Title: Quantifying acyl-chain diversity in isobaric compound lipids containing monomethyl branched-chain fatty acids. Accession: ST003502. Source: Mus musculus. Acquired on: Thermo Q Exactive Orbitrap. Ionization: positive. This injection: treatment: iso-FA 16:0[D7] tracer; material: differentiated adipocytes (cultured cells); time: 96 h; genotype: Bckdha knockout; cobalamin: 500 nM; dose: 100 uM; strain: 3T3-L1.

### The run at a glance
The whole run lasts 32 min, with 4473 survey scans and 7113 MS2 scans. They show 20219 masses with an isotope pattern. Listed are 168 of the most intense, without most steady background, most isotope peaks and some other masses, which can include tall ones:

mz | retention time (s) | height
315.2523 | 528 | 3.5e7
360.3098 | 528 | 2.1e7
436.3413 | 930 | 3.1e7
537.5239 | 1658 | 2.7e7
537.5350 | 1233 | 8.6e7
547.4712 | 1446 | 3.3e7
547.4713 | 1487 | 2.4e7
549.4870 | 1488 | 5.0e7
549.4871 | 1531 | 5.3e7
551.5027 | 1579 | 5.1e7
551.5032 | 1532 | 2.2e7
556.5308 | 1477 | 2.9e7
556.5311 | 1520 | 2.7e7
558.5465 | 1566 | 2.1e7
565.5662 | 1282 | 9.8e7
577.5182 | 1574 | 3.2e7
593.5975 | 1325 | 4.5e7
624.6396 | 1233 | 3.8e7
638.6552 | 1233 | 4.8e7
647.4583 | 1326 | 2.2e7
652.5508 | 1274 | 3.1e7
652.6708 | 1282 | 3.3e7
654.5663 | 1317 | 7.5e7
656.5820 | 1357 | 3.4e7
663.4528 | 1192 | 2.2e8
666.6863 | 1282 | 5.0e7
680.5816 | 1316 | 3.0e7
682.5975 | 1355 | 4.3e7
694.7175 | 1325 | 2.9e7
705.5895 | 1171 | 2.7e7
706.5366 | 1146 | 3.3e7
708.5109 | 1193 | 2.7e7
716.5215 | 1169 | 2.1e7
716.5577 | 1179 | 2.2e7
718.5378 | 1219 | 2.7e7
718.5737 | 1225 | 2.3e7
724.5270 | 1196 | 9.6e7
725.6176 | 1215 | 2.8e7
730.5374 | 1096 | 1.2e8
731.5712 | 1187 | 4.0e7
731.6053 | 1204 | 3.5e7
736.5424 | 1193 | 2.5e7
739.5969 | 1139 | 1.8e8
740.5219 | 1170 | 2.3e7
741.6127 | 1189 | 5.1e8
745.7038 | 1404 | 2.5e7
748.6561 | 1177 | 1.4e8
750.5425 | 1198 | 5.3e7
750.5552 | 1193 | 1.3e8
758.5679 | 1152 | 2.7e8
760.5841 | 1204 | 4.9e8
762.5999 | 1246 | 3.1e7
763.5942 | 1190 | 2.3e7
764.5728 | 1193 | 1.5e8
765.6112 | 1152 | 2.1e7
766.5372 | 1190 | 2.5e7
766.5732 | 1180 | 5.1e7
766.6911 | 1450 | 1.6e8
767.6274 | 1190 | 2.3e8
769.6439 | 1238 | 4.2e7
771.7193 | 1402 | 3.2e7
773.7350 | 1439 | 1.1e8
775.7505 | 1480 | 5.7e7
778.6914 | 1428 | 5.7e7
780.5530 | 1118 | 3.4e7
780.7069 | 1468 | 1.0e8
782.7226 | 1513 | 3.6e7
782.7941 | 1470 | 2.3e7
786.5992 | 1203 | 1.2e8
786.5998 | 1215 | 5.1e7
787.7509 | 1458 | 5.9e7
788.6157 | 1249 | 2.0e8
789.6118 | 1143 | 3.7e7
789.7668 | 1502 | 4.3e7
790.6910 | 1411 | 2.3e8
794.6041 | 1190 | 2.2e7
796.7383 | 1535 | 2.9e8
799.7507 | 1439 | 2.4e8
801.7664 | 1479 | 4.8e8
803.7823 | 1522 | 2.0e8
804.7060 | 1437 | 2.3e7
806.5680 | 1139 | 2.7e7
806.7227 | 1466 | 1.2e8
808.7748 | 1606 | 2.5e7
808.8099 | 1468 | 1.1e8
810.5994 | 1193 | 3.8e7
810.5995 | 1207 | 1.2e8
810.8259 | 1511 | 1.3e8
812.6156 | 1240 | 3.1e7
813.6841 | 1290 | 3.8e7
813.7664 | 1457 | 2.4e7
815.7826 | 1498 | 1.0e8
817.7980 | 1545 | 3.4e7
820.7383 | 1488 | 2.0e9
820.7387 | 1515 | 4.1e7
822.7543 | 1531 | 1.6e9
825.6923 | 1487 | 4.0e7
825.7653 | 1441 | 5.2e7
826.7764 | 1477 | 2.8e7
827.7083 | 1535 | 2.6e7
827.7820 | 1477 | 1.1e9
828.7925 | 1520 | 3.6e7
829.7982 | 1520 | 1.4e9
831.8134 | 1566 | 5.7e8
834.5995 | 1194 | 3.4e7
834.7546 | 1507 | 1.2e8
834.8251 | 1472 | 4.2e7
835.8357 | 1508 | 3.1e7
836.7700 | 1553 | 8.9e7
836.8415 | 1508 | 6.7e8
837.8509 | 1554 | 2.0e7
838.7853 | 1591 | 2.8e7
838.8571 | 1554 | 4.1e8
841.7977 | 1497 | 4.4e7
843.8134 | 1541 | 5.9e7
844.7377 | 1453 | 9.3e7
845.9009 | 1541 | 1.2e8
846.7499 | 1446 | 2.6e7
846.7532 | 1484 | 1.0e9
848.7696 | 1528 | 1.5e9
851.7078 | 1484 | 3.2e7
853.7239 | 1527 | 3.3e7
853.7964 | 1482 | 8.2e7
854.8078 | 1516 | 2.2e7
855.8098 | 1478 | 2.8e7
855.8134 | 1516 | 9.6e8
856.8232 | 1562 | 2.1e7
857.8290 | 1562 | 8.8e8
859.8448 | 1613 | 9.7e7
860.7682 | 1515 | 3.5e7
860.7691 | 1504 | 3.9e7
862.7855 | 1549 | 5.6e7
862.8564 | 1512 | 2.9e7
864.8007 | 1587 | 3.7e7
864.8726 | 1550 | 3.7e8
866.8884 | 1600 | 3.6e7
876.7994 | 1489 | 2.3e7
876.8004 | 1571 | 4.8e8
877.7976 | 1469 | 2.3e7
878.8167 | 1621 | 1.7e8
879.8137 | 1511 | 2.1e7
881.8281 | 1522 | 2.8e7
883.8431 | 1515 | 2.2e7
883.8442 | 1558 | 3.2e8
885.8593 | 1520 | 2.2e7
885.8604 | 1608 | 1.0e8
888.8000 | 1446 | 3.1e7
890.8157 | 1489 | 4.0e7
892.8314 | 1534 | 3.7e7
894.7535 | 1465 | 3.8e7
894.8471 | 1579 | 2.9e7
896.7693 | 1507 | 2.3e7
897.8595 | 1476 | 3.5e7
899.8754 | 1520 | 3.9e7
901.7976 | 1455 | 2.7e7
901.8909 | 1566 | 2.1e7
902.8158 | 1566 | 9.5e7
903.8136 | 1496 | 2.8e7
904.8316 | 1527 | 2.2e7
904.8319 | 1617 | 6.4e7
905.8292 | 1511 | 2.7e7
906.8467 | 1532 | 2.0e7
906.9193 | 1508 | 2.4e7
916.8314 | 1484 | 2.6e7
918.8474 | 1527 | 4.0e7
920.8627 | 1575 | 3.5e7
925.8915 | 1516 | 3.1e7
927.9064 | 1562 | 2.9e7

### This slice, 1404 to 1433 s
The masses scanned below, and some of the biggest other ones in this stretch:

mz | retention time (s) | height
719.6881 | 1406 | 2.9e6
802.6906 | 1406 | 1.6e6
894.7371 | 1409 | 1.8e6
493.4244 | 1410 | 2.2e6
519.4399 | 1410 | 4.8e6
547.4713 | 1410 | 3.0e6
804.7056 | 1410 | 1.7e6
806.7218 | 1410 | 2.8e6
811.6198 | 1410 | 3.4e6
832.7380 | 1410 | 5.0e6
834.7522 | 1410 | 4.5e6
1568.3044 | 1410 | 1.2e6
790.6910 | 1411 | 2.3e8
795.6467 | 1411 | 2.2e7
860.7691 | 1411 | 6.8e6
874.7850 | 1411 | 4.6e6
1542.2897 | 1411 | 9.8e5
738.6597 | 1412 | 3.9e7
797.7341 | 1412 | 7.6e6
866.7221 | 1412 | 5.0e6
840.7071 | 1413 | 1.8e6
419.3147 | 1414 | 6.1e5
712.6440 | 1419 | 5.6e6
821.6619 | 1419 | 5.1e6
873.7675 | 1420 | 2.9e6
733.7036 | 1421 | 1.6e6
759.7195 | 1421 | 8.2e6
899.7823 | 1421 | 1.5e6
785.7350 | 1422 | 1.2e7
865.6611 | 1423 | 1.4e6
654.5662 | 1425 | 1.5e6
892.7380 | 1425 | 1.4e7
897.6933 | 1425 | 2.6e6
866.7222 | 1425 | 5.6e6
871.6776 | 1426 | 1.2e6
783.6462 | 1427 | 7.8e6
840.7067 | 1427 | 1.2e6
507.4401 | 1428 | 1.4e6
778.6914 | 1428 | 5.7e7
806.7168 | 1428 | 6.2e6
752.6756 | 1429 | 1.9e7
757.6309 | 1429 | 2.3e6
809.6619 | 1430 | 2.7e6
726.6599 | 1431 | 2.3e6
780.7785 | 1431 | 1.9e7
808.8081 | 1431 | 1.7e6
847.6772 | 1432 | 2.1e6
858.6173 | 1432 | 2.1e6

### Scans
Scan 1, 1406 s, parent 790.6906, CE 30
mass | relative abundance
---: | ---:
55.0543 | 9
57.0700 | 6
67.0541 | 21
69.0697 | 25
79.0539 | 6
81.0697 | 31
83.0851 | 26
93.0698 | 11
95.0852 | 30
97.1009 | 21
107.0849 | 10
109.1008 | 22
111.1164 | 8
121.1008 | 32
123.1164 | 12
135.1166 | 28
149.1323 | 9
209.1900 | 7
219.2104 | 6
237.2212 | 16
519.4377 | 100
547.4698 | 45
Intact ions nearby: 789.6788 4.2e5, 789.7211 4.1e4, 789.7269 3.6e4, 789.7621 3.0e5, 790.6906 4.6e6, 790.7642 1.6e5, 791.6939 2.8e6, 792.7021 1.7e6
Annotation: triacylglycerol; TG 46:3; C49H88O6; [M+NH4]+. Only the total of carbons and double bonds is known.
Assigned peaks:
- 547.4698 C35H63O4+
- 519.4377 C33H59O4+
- 237.2212 C16H29O+
- 219.2104 C16H27+
- 209.1900 C14H25O+
- 149.1323 C11H17+
- 135.1166 C10H15+
- 123.1164 C9H15+
- 121.1008 C9H13+
- 111.1164 C8H15+
- 109.1008 C8H13+
- 107.0849 C8H11+
- 97.1009 C7H13+
- 95.0852 C7H11+
- 93.0698 C7H9+
- 83.0851 C6H11+
- 81.0697 C6H9+
- 79.0539 C6H7+
- 69.0697 C5H9+
- 67.0541 C5H7+
- 57.0700 C4H9+
- 55.0543 C4H7+

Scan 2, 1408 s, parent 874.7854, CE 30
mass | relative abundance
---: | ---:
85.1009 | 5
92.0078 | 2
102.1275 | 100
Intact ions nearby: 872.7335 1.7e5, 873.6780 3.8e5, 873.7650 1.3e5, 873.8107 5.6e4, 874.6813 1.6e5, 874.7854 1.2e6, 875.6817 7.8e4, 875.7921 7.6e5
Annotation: The ion is C55H104NO6+. Class: Glycerolipids.
Assigned peaks:
- 85.1009 C6H13+

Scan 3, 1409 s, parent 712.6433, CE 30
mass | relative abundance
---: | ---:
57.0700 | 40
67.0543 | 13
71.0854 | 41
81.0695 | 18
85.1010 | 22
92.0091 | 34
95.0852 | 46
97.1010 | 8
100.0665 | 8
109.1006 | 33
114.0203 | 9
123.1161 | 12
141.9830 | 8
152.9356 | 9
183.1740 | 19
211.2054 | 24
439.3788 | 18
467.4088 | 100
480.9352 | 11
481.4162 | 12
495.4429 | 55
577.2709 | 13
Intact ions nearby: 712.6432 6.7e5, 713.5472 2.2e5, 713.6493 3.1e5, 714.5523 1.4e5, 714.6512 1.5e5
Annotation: C43H86NO6+; most likely C43H82O6 as [M+NH4]+. No structure assigned. Class: Glycerolipids.
Assigned peaks:
- 467.4088 C29H55O4+
- 211.2054 C14H27O+
- 183.1740 C12H23O+
- 123.1161 C9H15+
- 109.1006 C8H13+
- 97.1010 C7H13+
- 95.0852 C7H11+
- 85.1010 C6H13+
- 81.0695 C6H9+
- 71.0854 C5H11+
- 67.0543 C5H7+
- 57.0700 C4H9+

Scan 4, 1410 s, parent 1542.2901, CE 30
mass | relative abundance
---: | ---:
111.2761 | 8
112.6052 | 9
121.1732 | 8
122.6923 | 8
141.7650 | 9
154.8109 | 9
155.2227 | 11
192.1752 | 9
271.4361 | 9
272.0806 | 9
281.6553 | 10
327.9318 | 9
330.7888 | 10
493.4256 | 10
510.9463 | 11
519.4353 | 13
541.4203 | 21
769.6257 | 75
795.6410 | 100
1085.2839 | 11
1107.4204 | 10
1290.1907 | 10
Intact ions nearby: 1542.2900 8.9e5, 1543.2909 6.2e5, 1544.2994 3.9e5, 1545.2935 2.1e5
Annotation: Best ion formula, uncertain: C98H173O12+. This ion alone may not settle the call. Some main peaks are unassigned, so the spectrum may be mixed.

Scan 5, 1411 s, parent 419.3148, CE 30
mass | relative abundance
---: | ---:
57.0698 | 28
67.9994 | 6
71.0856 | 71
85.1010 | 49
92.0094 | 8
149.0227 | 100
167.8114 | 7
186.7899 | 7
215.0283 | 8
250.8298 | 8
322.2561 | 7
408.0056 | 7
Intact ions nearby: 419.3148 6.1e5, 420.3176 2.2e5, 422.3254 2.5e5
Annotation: C26H43O4+; most likely C26H42O4 as [M+H]+. No structure assigned. Class: Benzene and substituted derivatives.
Assigned peaks:
- 149.0227 C8H5O3+
- 85.1010 C6H13+
- 71.0856 C5H11+
- 57.0698 C4H9+

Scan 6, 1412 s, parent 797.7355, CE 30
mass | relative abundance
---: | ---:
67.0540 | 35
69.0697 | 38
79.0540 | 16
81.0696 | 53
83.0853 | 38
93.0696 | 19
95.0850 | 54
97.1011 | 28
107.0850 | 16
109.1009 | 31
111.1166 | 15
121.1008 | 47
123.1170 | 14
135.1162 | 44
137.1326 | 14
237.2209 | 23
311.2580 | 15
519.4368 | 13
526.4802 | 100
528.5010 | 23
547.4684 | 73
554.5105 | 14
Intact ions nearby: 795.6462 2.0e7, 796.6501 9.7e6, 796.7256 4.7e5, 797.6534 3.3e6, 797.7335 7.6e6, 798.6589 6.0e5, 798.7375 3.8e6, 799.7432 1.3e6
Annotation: Fragments with one fitting formula: 137.1326 C10H17+, 135.1162 C10H15+, 123.1170 C9H15+, 121.1008 C9H13+, 111.1166 C8H15+, 109.1009 C8H13+, 107.0850 C8H11+, 97.1011 C7H13+, 95.0850 C7H11+, 93.0696 C7H9+, 83.0853 C6H11+, 81.0696 C6H9+, 79.0540 C6H7+, 69.0697 C5H9+, 67.0540 C5H7+. No formula scored well. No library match.

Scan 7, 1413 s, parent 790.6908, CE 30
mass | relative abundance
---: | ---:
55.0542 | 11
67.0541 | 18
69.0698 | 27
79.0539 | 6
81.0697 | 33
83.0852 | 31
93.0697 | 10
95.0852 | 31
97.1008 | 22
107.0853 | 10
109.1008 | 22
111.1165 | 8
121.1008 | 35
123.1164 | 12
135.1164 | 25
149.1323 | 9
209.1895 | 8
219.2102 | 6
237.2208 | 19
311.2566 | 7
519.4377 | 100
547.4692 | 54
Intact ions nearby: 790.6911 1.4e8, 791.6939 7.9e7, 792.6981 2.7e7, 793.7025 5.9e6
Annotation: Level 3: TG 46:3 | C49H88O6 | [M+NH4]+.
Assigned peaks:
- 547.4692 C35H63O4+
- 519.4377 C33H59O4+
- 311.2566 C19H35O3+
- 237.2208 C16H29O+
- 219.2102 C16H27+
- 209.1895 C14H25O+
- 149.1323 C11H17+
- 135.1164 C10H15+
- 123.1164 C9H15+
- 121.1008 C9H13+
- 111.1165 C8H15+
- 109.1008 C8H13+
- 107.0853 C8H11+
- 97.1008 C7H13+
- 95.0852 C7H11+
- 93.0697 C7H9+
- 83.0852 C6H11+
- 81.0697 C6H9+
- 79.0539 C6H7+
- 69.0698 C5H9+
- 67.0541 C5H7+
- 55.0542 C4H7+

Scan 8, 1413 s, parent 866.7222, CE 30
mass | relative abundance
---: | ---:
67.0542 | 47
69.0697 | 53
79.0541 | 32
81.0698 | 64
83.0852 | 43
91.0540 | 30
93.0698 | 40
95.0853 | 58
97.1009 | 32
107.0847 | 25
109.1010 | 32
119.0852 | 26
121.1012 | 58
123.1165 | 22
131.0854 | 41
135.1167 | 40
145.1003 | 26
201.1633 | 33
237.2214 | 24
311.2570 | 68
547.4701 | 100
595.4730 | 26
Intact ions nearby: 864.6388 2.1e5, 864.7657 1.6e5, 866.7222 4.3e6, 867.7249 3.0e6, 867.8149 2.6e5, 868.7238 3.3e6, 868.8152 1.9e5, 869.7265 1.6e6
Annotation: [M+NH4]+ of TG 52:7, C55H92O6 (rule-based lipid annotation). Sum composition; the individual chains are not resolved.
Assigned peaks:
- 547.4701 C35H63O4+
- 311.2570 C19H35O3+
- 237.2214 C16H29O+
- 201.1633 C15H21+
- 145.1003 C11H13+
- 135.1167 C10H15+
- 131.0854 C10H11+
- 123.1165 C9H15+
- 121.1012 C9H13+
- 119.0852 C9H11+
- 109.1010 C8H13+
- 107.0847 C8H11+
- 97.1009 C7H13+
- 95.0853 C7H11+
- 93.0698 C7H9+
- 91.0540 C7H7+
- 83.0852 C6H11+
- 81.0698 C6H9+
- 79.0541 C6H7+
- 69.0697 C5H9+
- 67.0542 C5H7+

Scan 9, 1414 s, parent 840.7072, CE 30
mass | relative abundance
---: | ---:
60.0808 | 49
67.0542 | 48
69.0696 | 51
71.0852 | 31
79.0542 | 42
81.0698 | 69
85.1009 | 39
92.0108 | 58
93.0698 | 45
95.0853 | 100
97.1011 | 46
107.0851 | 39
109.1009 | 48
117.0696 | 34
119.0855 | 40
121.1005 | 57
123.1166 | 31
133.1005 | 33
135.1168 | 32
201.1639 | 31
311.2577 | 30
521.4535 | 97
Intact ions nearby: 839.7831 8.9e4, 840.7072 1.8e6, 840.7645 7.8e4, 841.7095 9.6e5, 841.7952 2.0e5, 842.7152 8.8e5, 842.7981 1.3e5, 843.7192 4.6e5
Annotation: The ion is C53H94NO6+. Class: Glycerolipids.
Assigned peaks:
- 521.4535 C33H61O4+
- 311.2577 C19H35O3+
- 201.1639 C15H21+
- 135.1168 C10H15+
- 133.1005 C10H13+
- 123.1166 C9H15+
- 121.1005 C9H13+
- 119.0855 C9H11+
- 117.0696 C9H9+
- 109.1009 C8H13+
- 107.0851 C8H11+
- 97.1011 C7H13+
- 95.0853 C7H11+
- 93.0698 C7H9+
- 85.1009 C6H13+
- 81.0698 C6H9+
- 79.0542 C6H7+
- 71.0852 C5H11+
- 69.0696 C5H9+
- 67.0542 C5H7+

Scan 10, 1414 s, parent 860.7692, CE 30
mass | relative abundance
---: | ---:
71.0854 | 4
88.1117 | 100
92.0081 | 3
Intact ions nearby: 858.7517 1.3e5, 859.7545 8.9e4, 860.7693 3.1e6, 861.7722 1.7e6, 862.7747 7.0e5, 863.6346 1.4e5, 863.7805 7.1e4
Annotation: Best ion formula, uncertain: C54H102NO6+.

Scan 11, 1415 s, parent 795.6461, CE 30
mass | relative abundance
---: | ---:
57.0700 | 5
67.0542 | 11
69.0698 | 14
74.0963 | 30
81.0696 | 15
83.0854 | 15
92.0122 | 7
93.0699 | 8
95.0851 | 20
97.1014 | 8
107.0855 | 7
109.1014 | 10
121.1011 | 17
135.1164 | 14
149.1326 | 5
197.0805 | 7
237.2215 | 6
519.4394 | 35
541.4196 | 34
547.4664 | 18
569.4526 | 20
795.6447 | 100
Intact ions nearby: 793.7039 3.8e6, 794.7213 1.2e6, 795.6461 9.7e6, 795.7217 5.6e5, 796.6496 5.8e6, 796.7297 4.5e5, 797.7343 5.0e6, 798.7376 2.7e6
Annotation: Appears at about the same time as scan 1, and the two masses fit one molecule, C49H88O6, as [M+NH4]+ there and [M+Na]+ here. The ion is then C49H88NaO6+.
Assigned peaks:
- 795.6447 precursor
- 569.4526 C35H62NaO4+
- 547.4664 C33H64NaO4+
- 541.4196 C33H58NaO4+
- 519.4394 C33H59O4+
- 237.2215 C16H29O+
- 197.0805 C10H13O4+
- 149.1326 C11H17+
- 135.1164 C10H15+
- 121.1011 C9H13+
- 109.1014 C8H13+
- 107.0855 C8H11+
- 97.1014 C7H13+
- 95.0851 C7H11+
- 93.0699 C7H9+
- 83.0854 C6H11+
- 81.0696 C6H9+
- 69.0698 C5H9+
- 67.0542 C5H7+
- 57.0700 C4H9+

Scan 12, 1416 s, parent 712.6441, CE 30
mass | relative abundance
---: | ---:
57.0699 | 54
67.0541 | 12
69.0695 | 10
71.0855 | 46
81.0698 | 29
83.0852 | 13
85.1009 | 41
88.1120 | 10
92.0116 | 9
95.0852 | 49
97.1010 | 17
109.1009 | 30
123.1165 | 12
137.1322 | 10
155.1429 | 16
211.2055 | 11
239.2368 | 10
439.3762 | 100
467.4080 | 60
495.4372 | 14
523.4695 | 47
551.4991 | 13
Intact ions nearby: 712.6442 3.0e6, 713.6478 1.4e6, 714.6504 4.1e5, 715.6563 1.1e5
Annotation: [M+NH4]+ of TG 40:0, C43H82O6 (rule-based lipid annotation). Sum composition; the individual chains are not resolved.
Assigned peaks:
- 523.4695 C33H63O4+
- 467.4080 C29H55O4+
- 439.3762 C27H51O4+
- 239.2368 C16H31O+
- 211.2055 C14H27O+
- 155.1429 C10H19O+
- 137.1322 C10H17+
- 123.1165 C9H15+
- 109.1009 C8H13+
- 97.1010 C7H13+
- 95.0852 C7H11+
- 88.1120 C5H14N+
- 85.1009 C6H13+
- 83.0852 C6H11+
- 81.0698 C6H9+
- 71.0855 C5H11+
- 69.0695 C5H9+
- 67.0541 C5H7+
- 57.0699 C4H9+

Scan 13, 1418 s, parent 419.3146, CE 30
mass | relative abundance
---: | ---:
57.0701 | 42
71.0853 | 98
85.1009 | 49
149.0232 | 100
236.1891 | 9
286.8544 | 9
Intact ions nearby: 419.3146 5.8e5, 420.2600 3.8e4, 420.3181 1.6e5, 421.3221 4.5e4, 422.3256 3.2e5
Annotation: The ion is C26H43O4+. Class: Benzene and substituted derivatives.
Assigned peaks:
- 149.0232 C8H5O3+
- 85.1009 C6H13+
- 71.0853 C5H11+
- 57.0701 C4H9+

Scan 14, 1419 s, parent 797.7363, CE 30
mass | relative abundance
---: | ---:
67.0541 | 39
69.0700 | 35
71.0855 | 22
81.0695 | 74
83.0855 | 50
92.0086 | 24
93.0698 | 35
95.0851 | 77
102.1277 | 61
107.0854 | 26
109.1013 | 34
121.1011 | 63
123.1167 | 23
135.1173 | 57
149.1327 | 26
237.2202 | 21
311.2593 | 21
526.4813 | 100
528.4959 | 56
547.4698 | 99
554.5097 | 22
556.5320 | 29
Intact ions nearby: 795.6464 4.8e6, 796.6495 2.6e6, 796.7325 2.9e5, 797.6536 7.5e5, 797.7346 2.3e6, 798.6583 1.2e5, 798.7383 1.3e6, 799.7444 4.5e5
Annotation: Fragments with one fitting formula: 123.1167 C9H15+, 121.1011 C9H13+, 109.1013 C8H13+, 107.0854 C8H11+, 102.1277 C6H16N+, 95.0851 C7H11+, 93.0698 C7H9+, 83.0855 C6H11+, 81.0695 C6H9+, 71.0855 C5H11+, 69.0700 C5H9+, 67.0541 C5H7+. No formula scored well. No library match.

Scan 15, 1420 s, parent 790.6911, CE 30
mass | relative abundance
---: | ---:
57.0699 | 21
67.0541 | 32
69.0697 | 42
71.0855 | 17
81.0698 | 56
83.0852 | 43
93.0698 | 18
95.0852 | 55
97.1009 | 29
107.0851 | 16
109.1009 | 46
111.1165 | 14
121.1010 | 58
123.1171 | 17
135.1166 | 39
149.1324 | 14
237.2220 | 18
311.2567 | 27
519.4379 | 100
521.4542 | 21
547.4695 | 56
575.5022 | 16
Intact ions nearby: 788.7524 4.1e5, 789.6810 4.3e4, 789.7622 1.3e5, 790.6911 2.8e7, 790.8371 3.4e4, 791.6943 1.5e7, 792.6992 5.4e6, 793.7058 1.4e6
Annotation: triacylglycerol; TG 46:3; C49H88O6; [M+NH4]+.
Assigned peaks:
- 575.5022 C37H67O4+
- 547.4695 C35H63O4+
- 521.4542 C33H61O4+
- 519.4379 C33H59O4+
- 311.2567 C19H35O3+
- 149.1324 C11H17+
- 135.1166 C10H15+
- 123.1171 C9H15+
- 121.1010 C9H13+
- 111.1165 C8H15+
- 109.1009 C8H13+
- 107.0851 C8H11+
- 97.1009 C7H13+
- 95.0852 C7H11+
- 93.0698 C7H9+
- 83.0852 C6H11+
- 81.0698 C6H9+
- 71.0855 C5H11+
- 69.0697 C5H9+
- 67.0541 C5H7+
- 57.0699 C4H9+

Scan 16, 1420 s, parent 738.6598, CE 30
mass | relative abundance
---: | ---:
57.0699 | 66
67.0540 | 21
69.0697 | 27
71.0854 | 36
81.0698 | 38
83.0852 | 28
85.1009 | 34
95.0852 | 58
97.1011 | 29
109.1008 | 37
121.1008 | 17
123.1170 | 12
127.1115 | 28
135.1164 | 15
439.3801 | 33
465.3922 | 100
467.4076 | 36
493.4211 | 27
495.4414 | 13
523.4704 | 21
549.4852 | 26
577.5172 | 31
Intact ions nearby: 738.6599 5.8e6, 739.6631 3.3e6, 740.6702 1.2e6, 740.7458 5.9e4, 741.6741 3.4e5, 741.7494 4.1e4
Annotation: Level 3: TG 42:1 | C45H84O6 | [M+NH4]+.
Assigned peaks:
- 577.5172 C37H69O4+
- 549.4852 C35H65O4+
- 523.4704 C33H63O4+
- 467.4076 C29H55O4+
- 465.3922 C29H53O4+
- 135.1164 C10H15+
- 127.1115 C8H15O+
- 123.1170 C9H15+
- 121.1008 C9H13+
- 109.1008 C8H13+
- 97.1011 C7H13+
- 95.0852 C7H11+
- 85.1009 C6H13+
- 83.0852 C6H11+
- 81.0698 C6H9+
- 71.0854 C5H11+
- 69.0697 C5H9+
- 67.0540 C5H7+
- 57.0699 C4H9+

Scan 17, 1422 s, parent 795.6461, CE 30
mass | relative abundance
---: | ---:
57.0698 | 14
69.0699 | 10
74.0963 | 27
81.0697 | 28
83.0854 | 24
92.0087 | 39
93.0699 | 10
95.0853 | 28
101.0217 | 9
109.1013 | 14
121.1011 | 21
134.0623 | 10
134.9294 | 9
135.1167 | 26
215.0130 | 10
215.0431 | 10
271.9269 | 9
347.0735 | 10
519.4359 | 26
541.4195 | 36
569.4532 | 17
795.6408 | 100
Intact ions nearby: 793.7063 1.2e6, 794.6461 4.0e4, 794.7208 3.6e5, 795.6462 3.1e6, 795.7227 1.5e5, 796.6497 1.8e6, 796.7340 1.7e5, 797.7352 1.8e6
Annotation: This mass peaks at the same time as that of scan 1, and the two masses fit one molecule, C49H88O6, as [M+NH4]+ there and [M+Na]+ here. That would make the ion C49H88NaO6+.
Assigned peaks:
- 795.6408 precursor
- 541.4195 C33H58NaO4+
- 519.4359 C31H60NaO4+
- 135.1167 C10H15+
- 121.1011 C9H13+
- 109.1013 C8H13+
- 95.0853 C7H11+
- 93.0699 C7H9+
- 83.0854 C6H11+
- 81.0697 C6H9+
- 69.0699 C5H9+
- 57.0698 C4H9+

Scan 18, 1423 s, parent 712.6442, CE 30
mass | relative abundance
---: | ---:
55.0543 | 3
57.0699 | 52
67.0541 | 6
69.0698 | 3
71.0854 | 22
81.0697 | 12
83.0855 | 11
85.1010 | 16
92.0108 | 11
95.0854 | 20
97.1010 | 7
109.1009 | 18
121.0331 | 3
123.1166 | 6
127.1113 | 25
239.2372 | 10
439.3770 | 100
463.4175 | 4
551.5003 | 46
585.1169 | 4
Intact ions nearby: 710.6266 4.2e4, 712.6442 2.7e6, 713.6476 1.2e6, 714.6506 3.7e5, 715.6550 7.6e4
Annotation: triacylglycerol; TG 40:0; C43H82O6; [M+NH4]+. Only the total of carbons and double bonds is known.
Assigned peaks:
- 551.5003 C35H67O4+
- 439.3770 C27H51O4+
- 239.2372 C16H31O+
- 127.1113 C8H15O+
- 123.1166 C9H15+
- 109.1009 C8H13+
- 97.1010 C7H13+
- 95.0854 C7H11+
- 85.1010 C6H13+
- 83.0855 C6H11+
- 81.0697 C6H9+
- 71.0854 C5H11+
- 67.0541 C5H7+
- 57.0699 C4H9+

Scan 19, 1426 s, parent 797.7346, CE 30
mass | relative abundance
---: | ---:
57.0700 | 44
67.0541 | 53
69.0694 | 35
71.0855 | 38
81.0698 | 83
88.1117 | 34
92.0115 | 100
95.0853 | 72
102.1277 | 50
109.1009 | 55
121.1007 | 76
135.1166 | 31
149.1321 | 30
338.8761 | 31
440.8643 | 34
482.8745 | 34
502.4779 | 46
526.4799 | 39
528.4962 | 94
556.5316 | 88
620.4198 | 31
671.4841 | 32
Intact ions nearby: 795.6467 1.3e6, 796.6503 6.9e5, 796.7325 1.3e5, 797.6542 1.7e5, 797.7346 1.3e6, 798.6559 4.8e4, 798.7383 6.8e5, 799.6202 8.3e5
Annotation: Fragments with one fitting formula: 149.1321 C11H17+, 135.1166 C10H15+, 121.1007 C9H13+, 109.1009 C8H13+, 102.1277 C6H16N+, 95.0853 C7H11+, 88.1117 C5H14N+, 81.0698 C6H9+, 71.0855 C5H11+, 69.0694 C5H9+, 67.0541 C5H7+, 57.0700 C4H9+. No formula scored well. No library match.

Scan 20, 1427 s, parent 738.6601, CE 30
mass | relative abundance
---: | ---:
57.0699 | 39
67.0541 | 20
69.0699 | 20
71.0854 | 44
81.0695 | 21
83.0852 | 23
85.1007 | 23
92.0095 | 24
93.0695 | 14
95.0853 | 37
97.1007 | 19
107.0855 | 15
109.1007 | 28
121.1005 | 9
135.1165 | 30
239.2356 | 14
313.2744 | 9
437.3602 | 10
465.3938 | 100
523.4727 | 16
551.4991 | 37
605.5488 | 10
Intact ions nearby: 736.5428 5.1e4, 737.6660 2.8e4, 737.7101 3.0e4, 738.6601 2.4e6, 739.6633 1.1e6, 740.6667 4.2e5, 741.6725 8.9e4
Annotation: [M+NH4]+ of TG 42:1, C45H84O6 (rule-based lipid annotation).
Assigned peaks:
- 605.5488 C39H73O4+
- 465.3938 C29H53O4+
- 437.3602 C27H49O4+
- 239.2356 C16H31O+
- 135.1165 C10H15+
- 121.1005 C9H13+
- 109.1007 C8H13+
- 107.0855 C8H11+
- 97.1007 C7H13+
- 95.0853 C7H11+
- 93.0695 C7H9+
- 85.1007 C6H13+
- 83.0852 C6H11+
- 81.0695 C6H9+
- 71.0854 C5H11+
- 69.0699 C5H9+
- 67.0541 C5H7+
- 57.0699 C4H9+

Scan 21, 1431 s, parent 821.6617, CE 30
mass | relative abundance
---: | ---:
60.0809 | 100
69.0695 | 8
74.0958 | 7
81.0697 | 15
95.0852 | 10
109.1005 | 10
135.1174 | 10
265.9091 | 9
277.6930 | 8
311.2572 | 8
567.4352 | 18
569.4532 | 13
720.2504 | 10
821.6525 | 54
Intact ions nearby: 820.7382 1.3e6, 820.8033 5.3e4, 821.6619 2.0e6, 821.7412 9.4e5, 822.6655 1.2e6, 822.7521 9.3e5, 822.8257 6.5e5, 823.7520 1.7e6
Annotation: Fragments with one fitting formula: 109.1005 C8H13+, 95.0852 C7H11+, 81.0697 C6H9+, 74.0958 C4H12N+, 69.0695 C5H9+, 60.0809 C3H10N+. No formula scored well. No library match.

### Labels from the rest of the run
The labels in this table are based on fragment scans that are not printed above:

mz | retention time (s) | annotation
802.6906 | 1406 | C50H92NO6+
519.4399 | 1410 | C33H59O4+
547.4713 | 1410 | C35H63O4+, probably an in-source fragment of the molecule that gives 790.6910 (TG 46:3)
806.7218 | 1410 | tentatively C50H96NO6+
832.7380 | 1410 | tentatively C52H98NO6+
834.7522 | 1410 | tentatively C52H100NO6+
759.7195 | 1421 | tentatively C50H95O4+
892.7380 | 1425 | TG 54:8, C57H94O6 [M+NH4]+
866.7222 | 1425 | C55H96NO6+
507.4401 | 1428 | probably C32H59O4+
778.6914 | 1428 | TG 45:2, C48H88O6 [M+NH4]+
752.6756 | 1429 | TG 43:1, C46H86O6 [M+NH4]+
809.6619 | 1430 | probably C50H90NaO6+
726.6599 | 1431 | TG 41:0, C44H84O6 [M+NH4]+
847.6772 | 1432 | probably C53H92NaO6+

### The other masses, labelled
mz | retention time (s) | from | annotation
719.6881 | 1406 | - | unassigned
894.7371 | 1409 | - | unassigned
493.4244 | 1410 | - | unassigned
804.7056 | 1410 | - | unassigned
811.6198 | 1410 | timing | probably [M+K]+ of the molecule that gives 790.6910 (TG 46:3)
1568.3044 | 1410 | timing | probably [2M+Na]+ of the molecule that gives 790.6910 (TG 46:3)
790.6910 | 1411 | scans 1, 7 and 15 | TG 46:3, C49H88O6 [M+NH4]+
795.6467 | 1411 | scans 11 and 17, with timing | probably [M+Na]+ of the molecule that gives 790.6910 (TG 46:3)
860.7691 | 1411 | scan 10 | tentatively C54H102NO6+
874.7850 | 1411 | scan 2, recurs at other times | C55H104NO6+ (perhaps background, or a peak's tail)
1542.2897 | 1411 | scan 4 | tentatively C98H173O12+ (the spectrum may be mixed)
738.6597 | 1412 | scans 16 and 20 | TG 42:1, C45H84O6 [M+NH4]+
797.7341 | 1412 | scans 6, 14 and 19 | unassigned
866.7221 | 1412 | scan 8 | TG 52:7, C55H92O6 [M+NH4]+
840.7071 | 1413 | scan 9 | C53H94NO6+
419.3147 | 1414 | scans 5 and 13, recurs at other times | probably C26H42O4 [M+H]+ (perhaps background, or a peak's tail)
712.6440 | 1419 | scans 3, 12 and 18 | TG 40:0, C43H82O6 [M+NH4]+
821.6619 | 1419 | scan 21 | unassigned
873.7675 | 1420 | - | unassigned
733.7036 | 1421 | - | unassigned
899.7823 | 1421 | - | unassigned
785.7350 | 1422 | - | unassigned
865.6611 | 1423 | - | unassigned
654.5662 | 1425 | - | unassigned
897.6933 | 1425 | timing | probably [M+Na]+ of the molecule that gives 892.7380 (TG 54:8)
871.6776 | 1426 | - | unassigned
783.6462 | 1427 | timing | probably [M+Na]+ of the molecule that gives 778.6914 (TG 45:2)
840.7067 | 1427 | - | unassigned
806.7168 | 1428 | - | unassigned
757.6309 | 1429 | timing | probably [M+Na]+ of the molecule that gives 752.6756 (TG 43:1)
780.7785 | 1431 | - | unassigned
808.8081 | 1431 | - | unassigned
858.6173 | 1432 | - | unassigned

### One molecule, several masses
- At 1411 s, 5 masses probably come from one molecule, TG 46:3 (C49H88O6): 790.6910 [M+NH4]+, 795.6467 [M+Na]+, 811.6198 [M+K]+, 1568.3044 [2M+Na]+ and 547.4713 fragment.
- At 1425 s, 2 masses probably come from one molecule, TG 54:8 (C57H94O6): 892.7380 [M+NH4]+ and 897.6933 [M+Na]+.
- At 1428 s, 2 masses probably come from one molecule, TG 45:2 (C48H88O6): 778.6914 [M+NH4]+ and 783.6462 [M+Na]+.
- At 1429 s, 2 masses probably come from one molecule, TG 43:1 (C46H86O6): 752.6756 [M+NH4]+ and 757.6309 [M+Na]+.